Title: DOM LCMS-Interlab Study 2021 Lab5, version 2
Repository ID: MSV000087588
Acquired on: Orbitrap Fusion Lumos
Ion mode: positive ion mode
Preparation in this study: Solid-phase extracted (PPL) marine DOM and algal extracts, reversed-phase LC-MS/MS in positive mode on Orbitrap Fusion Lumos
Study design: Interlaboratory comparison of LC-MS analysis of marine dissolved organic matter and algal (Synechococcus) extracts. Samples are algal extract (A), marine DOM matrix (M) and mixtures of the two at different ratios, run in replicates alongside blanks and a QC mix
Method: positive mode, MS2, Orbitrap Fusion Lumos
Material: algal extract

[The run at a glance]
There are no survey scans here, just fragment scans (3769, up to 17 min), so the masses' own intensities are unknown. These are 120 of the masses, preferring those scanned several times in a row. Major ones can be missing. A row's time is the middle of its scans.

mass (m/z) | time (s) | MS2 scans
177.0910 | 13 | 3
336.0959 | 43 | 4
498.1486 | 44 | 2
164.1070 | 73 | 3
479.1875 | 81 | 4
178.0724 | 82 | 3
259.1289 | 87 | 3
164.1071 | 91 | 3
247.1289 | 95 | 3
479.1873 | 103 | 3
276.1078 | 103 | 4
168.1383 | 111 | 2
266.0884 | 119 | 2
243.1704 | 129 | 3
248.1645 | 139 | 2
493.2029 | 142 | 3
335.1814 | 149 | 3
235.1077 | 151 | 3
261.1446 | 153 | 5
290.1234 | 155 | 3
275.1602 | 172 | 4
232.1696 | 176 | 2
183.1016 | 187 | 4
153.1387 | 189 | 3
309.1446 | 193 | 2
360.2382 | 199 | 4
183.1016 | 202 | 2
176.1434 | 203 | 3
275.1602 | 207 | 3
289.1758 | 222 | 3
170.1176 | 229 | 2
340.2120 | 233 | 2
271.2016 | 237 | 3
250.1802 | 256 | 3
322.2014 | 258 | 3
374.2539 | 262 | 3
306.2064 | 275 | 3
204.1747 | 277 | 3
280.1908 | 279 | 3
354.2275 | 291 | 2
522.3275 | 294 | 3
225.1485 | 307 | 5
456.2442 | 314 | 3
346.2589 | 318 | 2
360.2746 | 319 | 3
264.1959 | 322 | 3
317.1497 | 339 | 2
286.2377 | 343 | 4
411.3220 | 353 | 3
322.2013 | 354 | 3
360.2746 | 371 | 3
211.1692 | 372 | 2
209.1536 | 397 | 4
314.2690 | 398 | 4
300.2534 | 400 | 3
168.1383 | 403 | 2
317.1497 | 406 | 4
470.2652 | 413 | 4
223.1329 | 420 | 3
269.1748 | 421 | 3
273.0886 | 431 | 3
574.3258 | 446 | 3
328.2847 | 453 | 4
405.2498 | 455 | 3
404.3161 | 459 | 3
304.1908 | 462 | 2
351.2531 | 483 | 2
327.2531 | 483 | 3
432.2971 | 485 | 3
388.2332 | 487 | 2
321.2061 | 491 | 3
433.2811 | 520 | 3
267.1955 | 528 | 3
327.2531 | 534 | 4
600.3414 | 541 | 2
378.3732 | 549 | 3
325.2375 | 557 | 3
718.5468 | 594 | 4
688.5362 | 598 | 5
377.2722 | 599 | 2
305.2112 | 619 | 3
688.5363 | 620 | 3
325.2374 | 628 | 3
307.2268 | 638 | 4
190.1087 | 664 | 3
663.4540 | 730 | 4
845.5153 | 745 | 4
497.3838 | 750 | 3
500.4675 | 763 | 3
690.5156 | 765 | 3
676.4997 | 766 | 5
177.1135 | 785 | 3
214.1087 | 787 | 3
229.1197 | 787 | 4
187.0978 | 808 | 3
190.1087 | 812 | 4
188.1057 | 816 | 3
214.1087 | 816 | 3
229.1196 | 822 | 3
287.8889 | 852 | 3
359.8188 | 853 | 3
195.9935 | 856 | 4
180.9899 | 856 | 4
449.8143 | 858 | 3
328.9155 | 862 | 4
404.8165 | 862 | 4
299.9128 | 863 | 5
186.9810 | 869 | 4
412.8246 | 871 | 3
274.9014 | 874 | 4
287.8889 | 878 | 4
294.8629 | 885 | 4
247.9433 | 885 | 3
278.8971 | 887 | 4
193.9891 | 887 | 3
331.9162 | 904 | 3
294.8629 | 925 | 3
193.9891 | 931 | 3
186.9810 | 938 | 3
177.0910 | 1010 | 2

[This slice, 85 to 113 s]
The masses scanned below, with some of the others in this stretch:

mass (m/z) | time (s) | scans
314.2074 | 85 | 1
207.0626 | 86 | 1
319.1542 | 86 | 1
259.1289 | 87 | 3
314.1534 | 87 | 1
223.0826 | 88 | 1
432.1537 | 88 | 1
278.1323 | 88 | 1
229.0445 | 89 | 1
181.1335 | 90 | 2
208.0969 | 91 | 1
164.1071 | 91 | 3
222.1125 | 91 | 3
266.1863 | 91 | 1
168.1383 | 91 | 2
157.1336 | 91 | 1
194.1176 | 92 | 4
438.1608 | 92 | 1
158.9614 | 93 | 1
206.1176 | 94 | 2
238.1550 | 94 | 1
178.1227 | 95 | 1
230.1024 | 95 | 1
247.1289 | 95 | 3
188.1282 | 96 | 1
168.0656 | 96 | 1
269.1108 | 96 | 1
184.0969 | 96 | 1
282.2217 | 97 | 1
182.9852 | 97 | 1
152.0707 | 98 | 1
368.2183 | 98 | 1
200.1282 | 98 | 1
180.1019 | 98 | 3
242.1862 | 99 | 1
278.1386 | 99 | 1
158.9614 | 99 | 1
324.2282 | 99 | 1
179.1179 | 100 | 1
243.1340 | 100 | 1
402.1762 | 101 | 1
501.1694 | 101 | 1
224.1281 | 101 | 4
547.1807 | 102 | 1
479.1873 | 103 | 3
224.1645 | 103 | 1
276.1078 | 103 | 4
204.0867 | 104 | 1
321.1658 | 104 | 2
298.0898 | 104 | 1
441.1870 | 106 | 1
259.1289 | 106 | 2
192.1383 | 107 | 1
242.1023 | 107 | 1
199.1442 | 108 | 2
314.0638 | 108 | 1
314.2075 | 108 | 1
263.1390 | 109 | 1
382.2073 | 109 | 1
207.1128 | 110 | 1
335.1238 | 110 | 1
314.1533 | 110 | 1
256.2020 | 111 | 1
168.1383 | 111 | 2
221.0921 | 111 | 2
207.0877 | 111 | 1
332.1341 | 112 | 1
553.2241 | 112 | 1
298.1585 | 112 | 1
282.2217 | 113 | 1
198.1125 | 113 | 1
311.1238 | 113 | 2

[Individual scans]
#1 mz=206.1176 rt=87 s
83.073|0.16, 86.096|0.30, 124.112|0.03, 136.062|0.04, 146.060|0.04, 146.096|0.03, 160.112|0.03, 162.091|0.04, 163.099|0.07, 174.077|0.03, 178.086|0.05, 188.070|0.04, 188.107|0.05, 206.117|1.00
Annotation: Ion formula probably C12H16NO2+.
Peaks: 86.096 C5H12N+ | 124.112 C8H14N+ | 146.060 C9H8NO+ | 146.096 C10H12N+ | 160.112 C11H14N+ | 162.091 C10H12NO+ | 163.099 C10H13NO+• | 178.086 C10H12NO2+ | 188.107 C12H14NO+ | 206.117 C12H16NO2+ precursor

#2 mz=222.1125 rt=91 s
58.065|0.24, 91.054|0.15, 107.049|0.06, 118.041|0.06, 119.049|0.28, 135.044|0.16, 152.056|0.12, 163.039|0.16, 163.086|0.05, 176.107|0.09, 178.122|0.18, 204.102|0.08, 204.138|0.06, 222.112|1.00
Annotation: Ion formula C12H16NO3+; adduct and structure open.
Peaks: 58.065 C3H8N+ | 91.054 C7H7+ | 107.049 C7H7O+ | 118.041 C8H6O+• | 119.049 C8H7O+ | 135.044 C8H7O2+ | 163.039 C9H7O3+ | 176.107 C11H14NO+ | 178.122 C11H16NO+ | 204.102 C12H14NO2+ | 222.112 C12H16NO3+ precursor

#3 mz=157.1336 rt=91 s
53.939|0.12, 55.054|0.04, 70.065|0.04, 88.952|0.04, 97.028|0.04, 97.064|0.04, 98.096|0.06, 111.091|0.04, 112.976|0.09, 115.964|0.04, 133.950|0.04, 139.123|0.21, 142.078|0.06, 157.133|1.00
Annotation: Likely formula C8H16N2O ([M+H]+, ion C8H17N2O+).
Peaks: 55.054 C4H7+ | 70.065 C4H8N+ | 97.064 C6H9O+ | 98.096 C6H12N+ | 111.091 C6H11N2+ | 139.123 C8H15N2+ | 157.133 C8H17N2O+ precursor

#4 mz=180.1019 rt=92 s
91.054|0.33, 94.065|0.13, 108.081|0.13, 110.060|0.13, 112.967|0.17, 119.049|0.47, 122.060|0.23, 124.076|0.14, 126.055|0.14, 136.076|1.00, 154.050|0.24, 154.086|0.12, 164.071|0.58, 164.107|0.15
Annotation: Ion formula C10H14NO2+; adduct and structure open.
Peaks: 91.054 C7H7+ | 94.065 C6H8N+ | 108.081 C7H10N+ | 110.060 C6H8NO+ | 119.049 C8H7O+ | 122.060 C7H8NO+ | 124.076 C7H10NO+ | 126.055 C6H8NO2+ | 136.076 C8H10NO+ | 154.086 C8H12NO2+ | 164.071 C9H10NO2+

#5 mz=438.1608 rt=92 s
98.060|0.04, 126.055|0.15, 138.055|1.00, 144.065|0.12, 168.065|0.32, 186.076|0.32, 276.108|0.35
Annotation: Ion formula C17H28NO12+; adduct and structure open. Class: Organooxygen compounds.
Peaks: 98.060 C5H8NO+ | 126.055 C6H8NO2+ | 138.055 C7H8NO2+ | 144.065 C6H10NO3+ | 168.065 C8H10NO3+ | 186.076 C8H12NO4+ | 276.108 C11H18NO7+

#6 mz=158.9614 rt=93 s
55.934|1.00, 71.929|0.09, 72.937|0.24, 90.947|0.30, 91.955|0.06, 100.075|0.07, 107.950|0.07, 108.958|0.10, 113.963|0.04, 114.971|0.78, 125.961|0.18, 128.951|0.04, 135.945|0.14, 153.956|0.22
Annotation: Likely salt cluster ion.

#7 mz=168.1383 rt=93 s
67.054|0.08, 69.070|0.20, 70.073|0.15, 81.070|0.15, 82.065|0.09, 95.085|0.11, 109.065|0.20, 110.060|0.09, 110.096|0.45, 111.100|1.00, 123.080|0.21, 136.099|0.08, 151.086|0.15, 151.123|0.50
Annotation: Likely formula C10H17NO ([M+H]+, ion C10H18NO+). Much of the strong signal is not assigned to this ion.

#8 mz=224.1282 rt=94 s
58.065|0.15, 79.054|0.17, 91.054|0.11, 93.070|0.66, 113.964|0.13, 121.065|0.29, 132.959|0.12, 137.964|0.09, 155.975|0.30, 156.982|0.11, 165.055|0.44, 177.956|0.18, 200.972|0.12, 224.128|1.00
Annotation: Ion formula C12H18NO3+; adduct and structure open.
Peaks: 58.065 C3H8N+ | 79.054 C6H7+ | 91.054 C7H7+ | 93.070 C7H9+ | 121.065 C8H9O+ | 165.055 C9H9O3+ | 224.128 C12H18NO3+ precursor

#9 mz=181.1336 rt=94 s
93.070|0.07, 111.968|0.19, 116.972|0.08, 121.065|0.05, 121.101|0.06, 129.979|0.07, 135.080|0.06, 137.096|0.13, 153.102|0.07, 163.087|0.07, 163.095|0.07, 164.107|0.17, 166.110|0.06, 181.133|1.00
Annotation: Likely formula C10H16N2O ([M+H]+, ion C10H17N2O+).
Peaks: 93.070 C7H9+ | 121.065 C8H9O+ | 121.101 C9H13+ | 135.080 C9H11O+ | 137.096 C9H13O+ | 153.102 C8H13N2O+ | 164.107 C10H14NO+ | 166.110 C9H14N2O+• | 181.133 C10H17N2O+ precursor

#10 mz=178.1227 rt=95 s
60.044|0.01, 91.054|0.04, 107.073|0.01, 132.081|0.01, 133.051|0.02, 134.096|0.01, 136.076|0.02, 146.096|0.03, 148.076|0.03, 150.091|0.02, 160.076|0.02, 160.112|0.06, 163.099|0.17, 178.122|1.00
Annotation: Ion formula C11H16NO+; adduct and structure open.
Peaks: 60.044 C2H6NO+ | 91.054 C7H7+ | 132.081 C9H10N+ | 134.096 C9H12N+ | 136.076 C8H10NO+ | 146.096 C10H12N+ | 148.076 C9H10NO+ | 150.091 C9H12NO+ | 160.112 C11H14N+ | 163.099 C10H13NO+• | 178.122 C11H16NO+ precursor

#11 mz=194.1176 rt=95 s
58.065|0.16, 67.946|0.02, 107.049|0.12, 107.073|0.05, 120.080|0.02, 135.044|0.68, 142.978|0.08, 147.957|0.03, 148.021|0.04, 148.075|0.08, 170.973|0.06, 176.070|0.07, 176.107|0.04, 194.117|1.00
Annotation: Likely formula C11H16NO2 ([M]+, ion C11H16NO2+).
Candidates for C11H16NO2 [M]+, with the chance of each: (4-carboxyphenyl)methyl-trimethylazanium, C[N+](C)(C)Cc1ccc(C(=O)O)cc1 0.53 | (3-carboxyphenyl)methyl-trimethylazanium, C[N+](C)(C)Cc1cccc(C(=O)O)c1 0.06 | something else 0.41
Peaks: 58.065 C3H8N+ | 107.049 C7H7O+ | 135.044 C8H7O2+ | 148.075 C9H10NO+ | 176.107 C11H14NO+ | 194.117 C11H16NO2+ precursor

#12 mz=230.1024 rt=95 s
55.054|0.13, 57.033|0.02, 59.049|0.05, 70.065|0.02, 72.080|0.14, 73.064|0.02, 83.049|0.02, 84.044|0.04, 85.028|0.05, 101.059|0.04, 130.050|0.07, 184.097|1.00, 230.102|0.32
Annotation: Likely formula C10H15NO5 ([M+H]+, ion C10H16NO5+).
Candidates for C10H15NO5 [M+H]+, with the chance of each: CC(C)C(C(=O)O)N1C(=O)CCC1C(=O)O (in silico) 0.16 | CC(C)C(C(=O)O)N1CC(C(=O)O)CC1=O 0.05 | something else 0.79
Peaks: 55.054 C4H7+ | 59.049 C3H7O+ | 72.080 C4H10N+ | 85.028 C4H5O2+ | 130.050 C5H8NO3+ | 184.097 C9H14NO3+ | 230.102 C10H16NO5+ precursor

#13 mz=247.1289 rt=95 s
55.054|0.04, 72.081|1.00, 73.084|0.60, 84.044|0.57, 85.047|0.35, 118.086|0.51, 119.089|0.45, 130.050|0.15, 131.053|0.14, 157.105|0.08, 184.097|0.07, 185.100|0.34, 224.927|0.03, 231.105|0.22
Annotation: Elutes with scan 12, and the two masses fit one molecule, C10H15NO5, as [M+H]+ there and [M+NH4]+ here. That would make the ion C10H19N2O5+.
Candidates for C10H18N2O5 [M+H]+, with the chance of each: 2-amino-5-[[(1S)-1-carboxybutyl]amino]-5-oxopentanoic acid, CCCC(NC(=O)CCC(N)C(=O)O)C(=O)O 0.35 | gamma-glutamylvaline, CC(C)C(NC(=O)CCC(N)C(=O)O)C(=O)O 0.26 | 4-amino-5-[[(1S)-1-carboxybutyl]amino]-5-oxopentanoic acid, CCCC(NC(=O)C(N)CCC(=O)O)C(=O)O 0.05 | something else 0.34
Peaks: 72.081 C4H10N+ | 84.044 C4H6NO+ | 118.086 C5H12NO2+ | 130.050 C5H8NO3+ | 184.097 C9H14NO3+

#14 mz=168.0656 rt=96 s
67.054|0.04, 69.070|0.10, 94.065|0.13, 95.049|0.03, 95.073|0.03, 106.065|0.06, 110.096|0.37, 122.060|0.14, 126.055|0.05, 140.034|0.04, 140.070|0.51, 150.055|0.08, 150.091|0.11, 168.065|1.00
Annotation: Ion formula C8H10NO3+; adduct and structure open.
Peaks: 67.054 C5H7+ | 69.070 C5H9+ | 94.065 C6H8N+ | 95.049 C6H7O+ | 106.065 C7H8N+ | 122.060 C7H8NO+ | 126.055 C6H8NO2+ | 140.034 C6H6NO3+ | 140.070 C7H10NO2+ | 150.055 C8H8NO2+ | 168.065 C8H10NO3+ precursor

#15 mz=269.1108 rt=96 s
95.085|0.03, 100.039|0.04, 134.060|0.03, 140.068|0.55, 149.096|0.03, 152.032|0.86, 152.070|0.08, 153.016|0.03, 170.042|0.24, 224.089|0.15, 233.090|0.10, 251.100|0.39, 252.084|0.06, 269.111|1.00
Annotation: Likely formula C10H18N2O5 ([M+Na]+, ion C10H18N2NaO5+). Class: Carboxylic acids and derivatives.
Candidates for C10H18N2O5 [M+Na]+, with the chance of each: gamma-glutamylvaline, CC(C)C(NC(=O)CCC(N)C(=O)O)C(=O)O 0.09 | CC(C)C(N)C(=O)OC(=O)CCC(N)C(=O)O 0.07 | something else 0.84
Peaks: 100.039 C4H6NO2+ | 140.068 C5H11NNaO2+ | 152.032 C5H7NNaO3+ | 152.070 C8H10NO2+ | 170.042 C5H9NNaO4+ | 224.089 C9H15NNaO4+ | 251.100 C10H16N2NaO4+ | 252.084 C10H15NNaO5+ | 269.111 C10H18N2NaO5+ precursor

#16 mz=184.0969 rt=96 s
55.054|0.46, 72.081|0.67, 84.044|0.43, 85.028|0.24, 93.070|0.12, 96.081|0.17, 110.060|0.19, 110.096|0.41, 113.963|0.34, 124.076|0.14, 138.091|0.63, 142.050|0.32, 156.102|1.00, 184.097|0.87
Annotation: Ion formula C9H14NO3+; adduct and structure open. Class: Carboxylic acids and derivatives. Possibly formed in the source.
Peaks: 55.054 C4H7+ | 72.081 C4H10N+ | 84.044 C4H6NO+ | 85.028 C4H5O2+ | 93.070 C7H9+ | 96.081 C6H10N+ | 110.060 C6H8NO+ | 110.096 C7H12N+ | 124.076 C7H10NO+ | 138.091 C8H12NO+ | 142.050 C6H8NO3+ | 156.102 C8H14NO2+ | 184.097 C9H14NO3+ precursor

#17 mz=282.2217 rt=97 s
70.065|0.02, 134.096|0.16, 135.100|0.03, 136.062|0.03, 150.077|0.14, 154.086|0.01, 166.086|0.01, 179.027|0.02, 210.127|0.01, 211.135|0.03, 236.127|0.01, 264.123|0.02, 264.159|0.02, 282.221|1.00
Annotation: Ion formula probably C20H28N+.

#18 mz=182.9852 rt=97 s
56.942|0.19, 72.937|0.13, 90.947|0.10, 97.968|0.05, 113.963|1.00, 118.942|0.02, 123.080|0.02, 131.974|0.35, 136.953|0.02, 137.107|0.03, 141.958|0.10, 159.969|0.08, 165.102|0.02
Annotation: Likely inorganic or metal-containing ion.

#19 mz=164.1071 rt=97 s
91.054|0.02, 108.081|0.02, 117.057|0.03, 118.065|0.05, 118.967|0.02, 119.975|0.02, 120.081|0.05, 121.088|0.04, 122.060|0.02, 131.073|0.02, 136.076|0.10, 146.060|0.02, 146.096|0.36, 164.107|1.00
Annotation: Ion formula C10H14NO+; adduct and structure open.
Peaks: 91.054 C7H7+ | 108.081 C7H10N+ | 118.065 C8H8N+ | 120.081 C8H10N+ | 121.088 C8H11N+• | 122.060 C7H8NO+ | 136.076 C8H10NO+ | 146.096 C10H12N+ | 164.107 C10H14NO+ precursor

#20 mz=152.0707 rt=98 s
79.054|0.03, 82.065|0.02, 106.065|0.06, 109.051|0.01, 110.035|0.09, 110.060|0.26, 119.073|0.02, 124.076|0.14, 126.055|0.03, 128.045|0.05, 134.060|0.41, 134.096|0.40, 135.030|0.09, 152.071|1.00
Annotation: Ion formula C8H10NO2+; adduct and structure open.
Peaks: 79.054 C6H7+ | 82.065 C5H8N+ | 106.065 C7H8N+ | 110.060 C6H8NO+ | 124.076 C7H10NO+ | 126.055 C6H8NO2+ | 134.060 C8H8NO+ | 152.071 C8H10NO2+ precursor

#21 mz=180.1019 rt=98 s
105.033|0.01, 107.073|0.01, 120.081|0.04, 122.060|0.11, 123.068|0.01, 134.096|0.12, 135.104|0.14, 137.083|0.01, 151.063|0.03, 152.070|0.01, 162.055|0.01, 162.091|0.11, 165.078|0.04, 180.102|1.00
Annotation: Likely formula C10H13NO2 ([M+H]+, ion C10H14NO2+).
Peaks: 105.033 C7H5O+ | 120.081 C8H10N+ | 122.060 C7H8NO+ | 134.096 C9H12N+ | 135.104 C9H13N+• | 151.063 C8H9NO2+• | 152.070 C8H10NO2+ | 162.091 C10H12NO+ | 165.078 C9H11NO2+• | 180.102 C10H14NO2+ precursor

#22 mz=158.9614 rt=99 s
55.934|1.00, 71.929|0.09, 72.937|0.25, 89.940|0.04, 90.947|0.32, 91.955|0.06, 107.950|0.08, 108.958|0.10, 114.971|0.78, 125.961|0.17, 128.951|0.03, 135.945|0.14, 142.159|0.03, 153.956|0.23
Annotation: Likely salt cluster ion.

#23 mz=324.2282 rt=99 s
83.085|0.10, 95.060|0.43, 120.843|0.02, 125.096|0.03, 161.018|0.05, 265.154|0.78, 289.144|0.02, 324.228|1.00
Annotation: Formula only (level 4): ion C17H30N3O3+; adduct uncertain.
Peaks: 83.085 C6H11+ | 95.060 C5H7N2+ | 125.096 C8H13O+ | 265.154 C14H21N2O3+ | 324.228 C17H30N3O3+ precursor

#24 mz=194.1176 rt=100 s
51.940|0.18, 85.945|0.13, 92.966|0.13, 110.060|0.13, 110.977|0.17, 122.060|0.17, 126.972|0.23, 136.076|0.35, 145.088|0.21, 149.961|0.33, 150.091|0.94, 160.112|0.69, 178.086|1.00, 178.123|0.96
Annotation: Ion formula C11H16NO2+; adduct and structure open.
Peaks: 110.060 C6H8NO+ | 122.060 C7H8NO+ | 136.076 C8H10NO+ | 145.088 C10H11N+• | 150.091 C9H12NO+ | 178.086 C10H12NO2+

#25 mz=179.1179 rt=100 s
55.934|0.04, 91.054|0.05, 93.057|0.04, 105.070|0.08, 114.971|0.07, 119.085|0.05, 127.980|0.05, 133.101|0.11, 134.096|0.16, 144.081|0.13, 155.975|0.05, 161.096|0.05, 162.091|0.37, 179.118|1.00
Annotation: Ion formula C10H15N2O+; adduct and structure open.
Peaks: 91.054 C7H7+ | 93.057 C6H7N+• | 105.070 C8H9+ | 119.085 C9H11+ | 134.096 C9H12N+ | 144.081 C10H10N+ | 162.091 C10H12NO+ | 179.118 C10H15N2O+ precursor

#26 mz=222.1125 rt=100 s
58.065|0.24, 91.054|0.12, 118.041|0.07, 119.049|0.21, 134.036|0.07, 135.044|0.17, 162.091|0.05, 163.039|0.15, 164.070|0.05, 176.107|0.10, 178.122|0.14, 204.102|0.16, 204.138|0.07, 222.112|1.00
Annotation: Ion formula C12H16NO3+; adduct and structure open.
Peaks: 58.065 C3H8N+ | 91.054 C7H7+ | 118.041 C8H6O+• | 119.049 C8H7O+ | 134.036 C8H6O2+• | 135.044 C8H7O2+ | 162.091 C10H12NO+ | 163.039 C9H7O3+ | 164.070 C9H10NO2+ | 176.107 C11H14NO+ | 178.122 C11H16NO+ | 204.102 C12H14NO2+ | 222.112 C12H16NO3+ precursor

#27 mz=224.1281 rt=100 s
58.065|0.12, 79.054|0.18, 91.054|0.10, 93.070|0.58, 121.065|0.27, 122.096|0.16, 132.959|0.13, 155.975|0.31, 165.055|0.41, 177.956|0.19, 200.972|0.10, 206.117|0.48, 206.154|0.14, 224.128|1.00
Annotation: Ion formula C12H18NO3+; adduct and structure open.
Peaks: 58.065 C3H8N+ | 79.054 C6H7+ | 91.054 C7H7+ | 93.070 C7H9+ | 121.065 C8H9O+ | 122.096 C8H12N+ | 165.055 C9H9O3+ | 206.117 C12H16NO2+ | 224.128 C12H18NO3+ precursor

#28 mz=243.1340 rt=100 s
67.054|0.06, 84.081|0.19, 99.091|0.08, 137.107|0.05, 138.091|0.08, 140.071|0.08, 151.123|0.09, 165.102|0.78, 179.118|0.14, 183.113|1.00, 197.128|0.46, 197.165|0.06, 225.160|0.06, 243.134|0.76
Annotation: Ion formula C11H19N2O4+; adduct and structure open.
Peaks: 67.054 C5H7+ | 84.081 C5H10N+ | 99.091 C5H11N2+ | 137.107 C8H13N2+ | 138.091 C8H12NO+ | 140.071 C7H10NO2+ | 151.123 C9H15N2+ | 165.102 C9H13N2O+ | 179.118 C10H15N2O+ | 183.113 C9H15N2O2+ | 197.128 C10H17N2O2+ | 243.134 C11H19N2O4+ precursor

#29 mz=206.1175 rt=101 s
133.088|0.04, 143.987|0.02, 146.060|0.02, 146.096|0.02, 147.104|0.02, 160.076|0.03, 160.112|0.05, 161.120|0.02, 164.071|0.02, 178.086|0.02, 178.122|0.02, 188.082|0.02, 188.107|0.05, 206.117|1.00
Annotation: Ion formula probably C12H16NO2+.
Peaks: 146.060 C9H8NO+ | 146.096 C10H12N+ | 147.104 C10H13N+• | 160.076 C10H10NO+ | 160.112 C11H14N+ | 161.120 C11H15N+• | 164.071 C9H10NO2+ | 178.086 C10H12NO2+ | 178.122 C11H16NO+ | 188.107 C12H14NO+ | 206.117 C12H16NO2+ precursor

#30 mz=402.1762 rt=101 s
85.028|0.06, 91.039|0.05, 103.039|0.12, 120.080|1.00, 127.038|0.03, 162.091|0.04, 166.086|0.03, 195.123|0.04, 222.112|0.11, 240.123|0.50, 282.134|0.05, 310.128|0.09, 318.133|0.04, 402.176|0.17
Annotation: Likely formula C18H27NO9 ([M+H]+, ion C18H28NO9+).
Peaks: 85.028 C4H5O2+ | 91.039 C3H7O3+ | 103.039 C4H7O3+ | 120.080 C8H10N+ | 222.112 C12H16NO3+ | 240.123 C12H18NO4+ | 282.134 C14H20NO5+ | 310.128 C15H20NO6+ | 402.176 C18H28NO9+ precursor

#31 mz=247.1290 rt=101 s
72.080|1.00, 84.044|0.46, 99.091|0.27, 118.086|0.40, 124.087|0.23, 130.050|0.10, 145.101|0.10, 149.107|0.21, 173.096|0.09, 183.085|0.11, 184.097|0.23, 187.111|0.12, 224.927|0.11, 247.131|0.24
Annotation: Elutes with scan 12, and together they fit one molecule, C10H15NO5, as [M+H]+ there and [M+NH4]+ here. That would make the ion C10H19N2O5+.
Candidates for C10H18N2O5 [M+H]+, with the chance of each: gamma-glutamylvaline, CC(C)C(NC(=O)CCC(N)C(=O)O)C(=O)O 0.29 | 2-amino-5-[[(1S)-1-carboxybutyl]amino]-5-oxopentanoic acid, CCCC(NC(=O)CCC(N)C(=O)O)C(=O)O 0.29 | something else 0.42
Peaks: 72.080 C4H10N+ | 84.044 C4H6NO+ | 99.091 C5H11N2+ | 118.086 C5H12NO2+ | 130.050 C5H8NO3+ | 149.107 C9H13N2+ | 184.097 C9H14NO3+

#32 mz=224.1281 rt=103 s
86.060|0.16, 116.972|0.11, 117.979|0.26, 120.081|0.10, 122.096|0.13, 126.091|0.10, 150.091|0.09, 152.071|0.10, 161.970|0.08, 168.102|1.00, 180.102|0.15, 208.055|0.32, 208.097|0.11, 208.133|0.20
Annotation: Ion formula probably C12H18NO3+.
Peaks: 86.060 C4H8NO+ | 120.081 C8H10N+ | 122.096 C8H12N+ | 126.091 C7H12NO+ | 150.091 C9H12NO+ | 152.071 C8H10NO2+ | 168.102 C9H14NO2+ | 180.102 C10H14NO2+ | 208.097 C11H14NO3+

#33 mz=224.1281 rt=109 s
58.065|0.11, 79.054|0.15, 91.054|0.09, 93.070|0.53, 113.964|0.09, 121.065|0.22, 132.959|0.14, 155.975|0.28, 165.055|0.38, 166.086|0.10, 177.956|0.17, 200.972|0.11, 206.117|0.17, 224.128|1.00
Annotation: Ion formula probably C12H18NO3+.
Peaks: 58.065 C3H8N+ | 79.054 C6H7+ | 91.054 C7H7+ | 93.070 C7H9+ | 121.065 C8H9O+ | 165.055 C9H9O3+ | 166.086 C9H12NO2+ | 206.117 C12H16NO2+ | 224.128 C12H18NO3+ precursor

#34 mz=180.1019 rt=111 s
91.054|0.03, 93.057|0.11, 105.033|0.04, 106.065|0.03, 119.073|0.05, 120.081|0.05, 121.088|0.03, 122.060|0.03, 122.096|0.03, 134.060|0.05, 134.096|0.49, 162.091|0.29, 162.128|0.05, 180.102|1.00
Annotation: Ion formula C10H14NO2+; adduct and structure open.
Peaks: 91.054 C7H7+ | 93.057 C6H7N+• | 105.033 C7H5O+ | 106.065 C7H8N+ | 120.081 C8H10N+ | 122.060 C7H8NO+ | 122.096 C8H12N+ | 134.060 C8H8NO+ | 134.096 C9H12N+ | 162.091 C10H12NO+ | 180.102 C10H14NO2+ precursor

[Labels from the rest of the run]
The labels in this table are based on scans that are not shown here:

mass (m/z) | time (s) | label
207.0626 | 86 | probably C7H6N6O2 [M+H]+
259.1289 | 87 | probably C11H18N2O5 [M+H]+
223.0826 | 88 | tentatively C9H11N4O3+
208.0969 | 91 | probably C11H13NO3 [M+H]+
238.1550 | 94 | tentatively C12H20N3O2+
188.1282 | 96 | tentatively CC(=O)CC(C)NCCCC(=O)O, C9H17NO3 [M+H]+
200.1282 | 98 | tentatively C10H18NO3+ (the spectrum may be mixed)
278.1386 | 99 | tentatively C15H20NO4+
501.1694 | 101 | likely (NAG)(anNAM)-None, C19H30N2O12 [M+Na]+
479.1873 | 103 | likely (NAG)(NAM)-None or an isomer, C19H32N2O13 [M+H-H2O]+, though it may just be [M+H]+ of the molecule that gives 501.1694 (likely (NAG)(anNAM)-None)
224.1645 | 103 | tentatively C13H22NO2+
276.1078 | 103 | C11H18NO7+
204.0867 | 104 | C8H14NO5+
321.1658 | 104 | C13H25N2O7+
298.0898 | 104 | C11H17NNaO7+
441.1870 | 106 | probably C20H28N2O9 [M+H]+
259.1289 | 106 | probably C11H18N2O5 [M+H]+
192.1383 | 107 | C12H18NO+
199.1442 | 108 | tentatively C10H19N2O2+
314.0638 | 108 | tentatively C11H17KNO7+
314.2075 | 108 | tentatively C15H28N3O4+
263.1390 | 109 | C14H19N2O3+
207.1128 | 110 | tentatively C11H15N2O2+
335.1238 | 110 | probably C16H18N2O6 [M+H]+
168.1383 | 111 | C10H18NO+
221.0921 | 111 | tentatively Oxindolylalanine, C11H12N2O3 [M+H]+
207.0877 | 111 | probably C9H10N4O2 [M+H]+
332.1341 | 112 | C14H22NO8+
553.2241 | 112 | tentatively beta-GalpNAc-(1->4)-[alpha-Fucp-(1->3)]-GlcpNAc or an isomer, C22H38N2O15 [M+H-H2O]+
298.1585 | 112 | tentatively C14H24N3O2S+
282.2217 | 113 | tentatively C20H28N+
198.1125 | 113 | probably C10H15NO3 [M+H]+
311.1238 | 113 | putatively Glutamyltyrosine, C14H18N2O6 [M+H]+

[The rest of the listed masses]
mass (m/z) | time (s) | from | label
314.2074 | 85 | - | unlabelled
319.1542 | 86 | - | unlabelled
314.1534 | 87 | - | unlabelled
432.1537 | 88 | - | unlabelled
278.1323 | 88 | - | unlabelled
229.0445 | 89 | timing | probably [M+Na]+ of the molecule that gives 207.0626 (C7H6N6O2)
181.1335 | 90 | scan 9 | probably C10H16N2O [M+H]+
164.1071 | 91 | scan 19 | C10H14NO+
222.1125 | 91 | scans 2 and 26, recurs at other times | C12H16NO3+ (perhaps background, or a peak's tail)
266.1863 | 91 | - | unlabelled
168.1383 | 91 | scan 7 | probably C10H17NO [M+H]+ (the spectrum may be mixed)
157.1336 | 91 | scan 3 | probably C8H16N2O [M+H]+
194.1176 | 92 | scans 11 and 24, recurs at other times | probably C11H16NO2 [M]+ (perhaps background, or a peak's tail)
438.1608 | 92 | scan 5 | C17H28NO12+
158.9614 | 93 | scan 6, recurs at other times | probably a salt cluster ion (perhaps background, or a peak's tail)
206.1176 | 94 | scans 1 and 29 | tentatively C12H16NO2+
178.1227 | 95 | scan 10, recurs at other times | C11H16NO+ (perhaps background, or a peak's tail)
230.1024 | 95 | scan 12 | probably C10H15NO5 [M+H]+
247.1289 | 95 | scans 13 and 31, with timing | probably [M+NH4]+ of the molecule that gives 230.1024 (C10H15NO5)
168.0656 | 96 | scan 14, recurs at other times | C8H10NO3+ (perhaps background, or a peak's tail)
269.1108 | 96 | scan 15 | probably C10H18N2O5 [M+Na]+
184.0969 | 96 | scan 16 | C9H14NO3+
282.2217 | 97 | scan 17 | tentatively C20H28N+
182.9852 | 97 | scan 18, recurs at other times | probably an inorganic or metal-containing ion (perhaps background, or a peak's tail)
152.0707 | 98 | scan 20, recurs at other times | C8H10NO2+ (perhaps background, or a peak's tail)
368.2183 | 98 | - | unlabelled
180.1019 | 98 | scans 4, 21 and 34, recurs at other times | probably C10H13NO2 [M+H]+ (perhaps background, or a peak's tail)
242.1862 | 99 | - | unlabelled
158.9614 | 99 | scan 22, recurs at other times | probably a salt cluster ion (perhaps background, or a peak's tail)
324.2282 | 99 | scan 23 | C17H30N3O3+
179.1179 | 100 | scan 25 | C10H15N2O+
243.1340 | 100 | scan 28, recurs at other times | C11H19N2O4+ (perhaps background, or a peak's tail)
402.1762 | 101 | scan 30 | probably C18H27NO9 [M+H]+
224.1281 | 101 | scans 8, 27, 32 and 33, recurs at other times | C12H18NO3+ (perhaps background, or a peak's tail)
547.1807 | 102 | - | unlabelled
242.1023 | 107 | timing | probably [M+H-NH3]+ of the molecule that gives 259.1289 (C11H18N2O5)
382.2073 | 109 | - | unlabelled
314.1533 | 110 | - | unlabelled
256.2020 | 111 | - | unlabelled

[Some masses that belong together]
- At 86 s, 2 masses probably come from one molecule, C7H6N6O2: 207.0626 [M+H]+ and 229.0445 [M+Na]+.
- At 95 s, 2 masses probably come from one molecule, C10H15NO5: 230.1024 [M+H]+ and 247.1289 [M+NH4]+.
- At 106 s, 2 masses probably come from one molecule, C11H18N2O5: 259.1289 [M+H]+ and 242.1023 [M+H-NH3]+.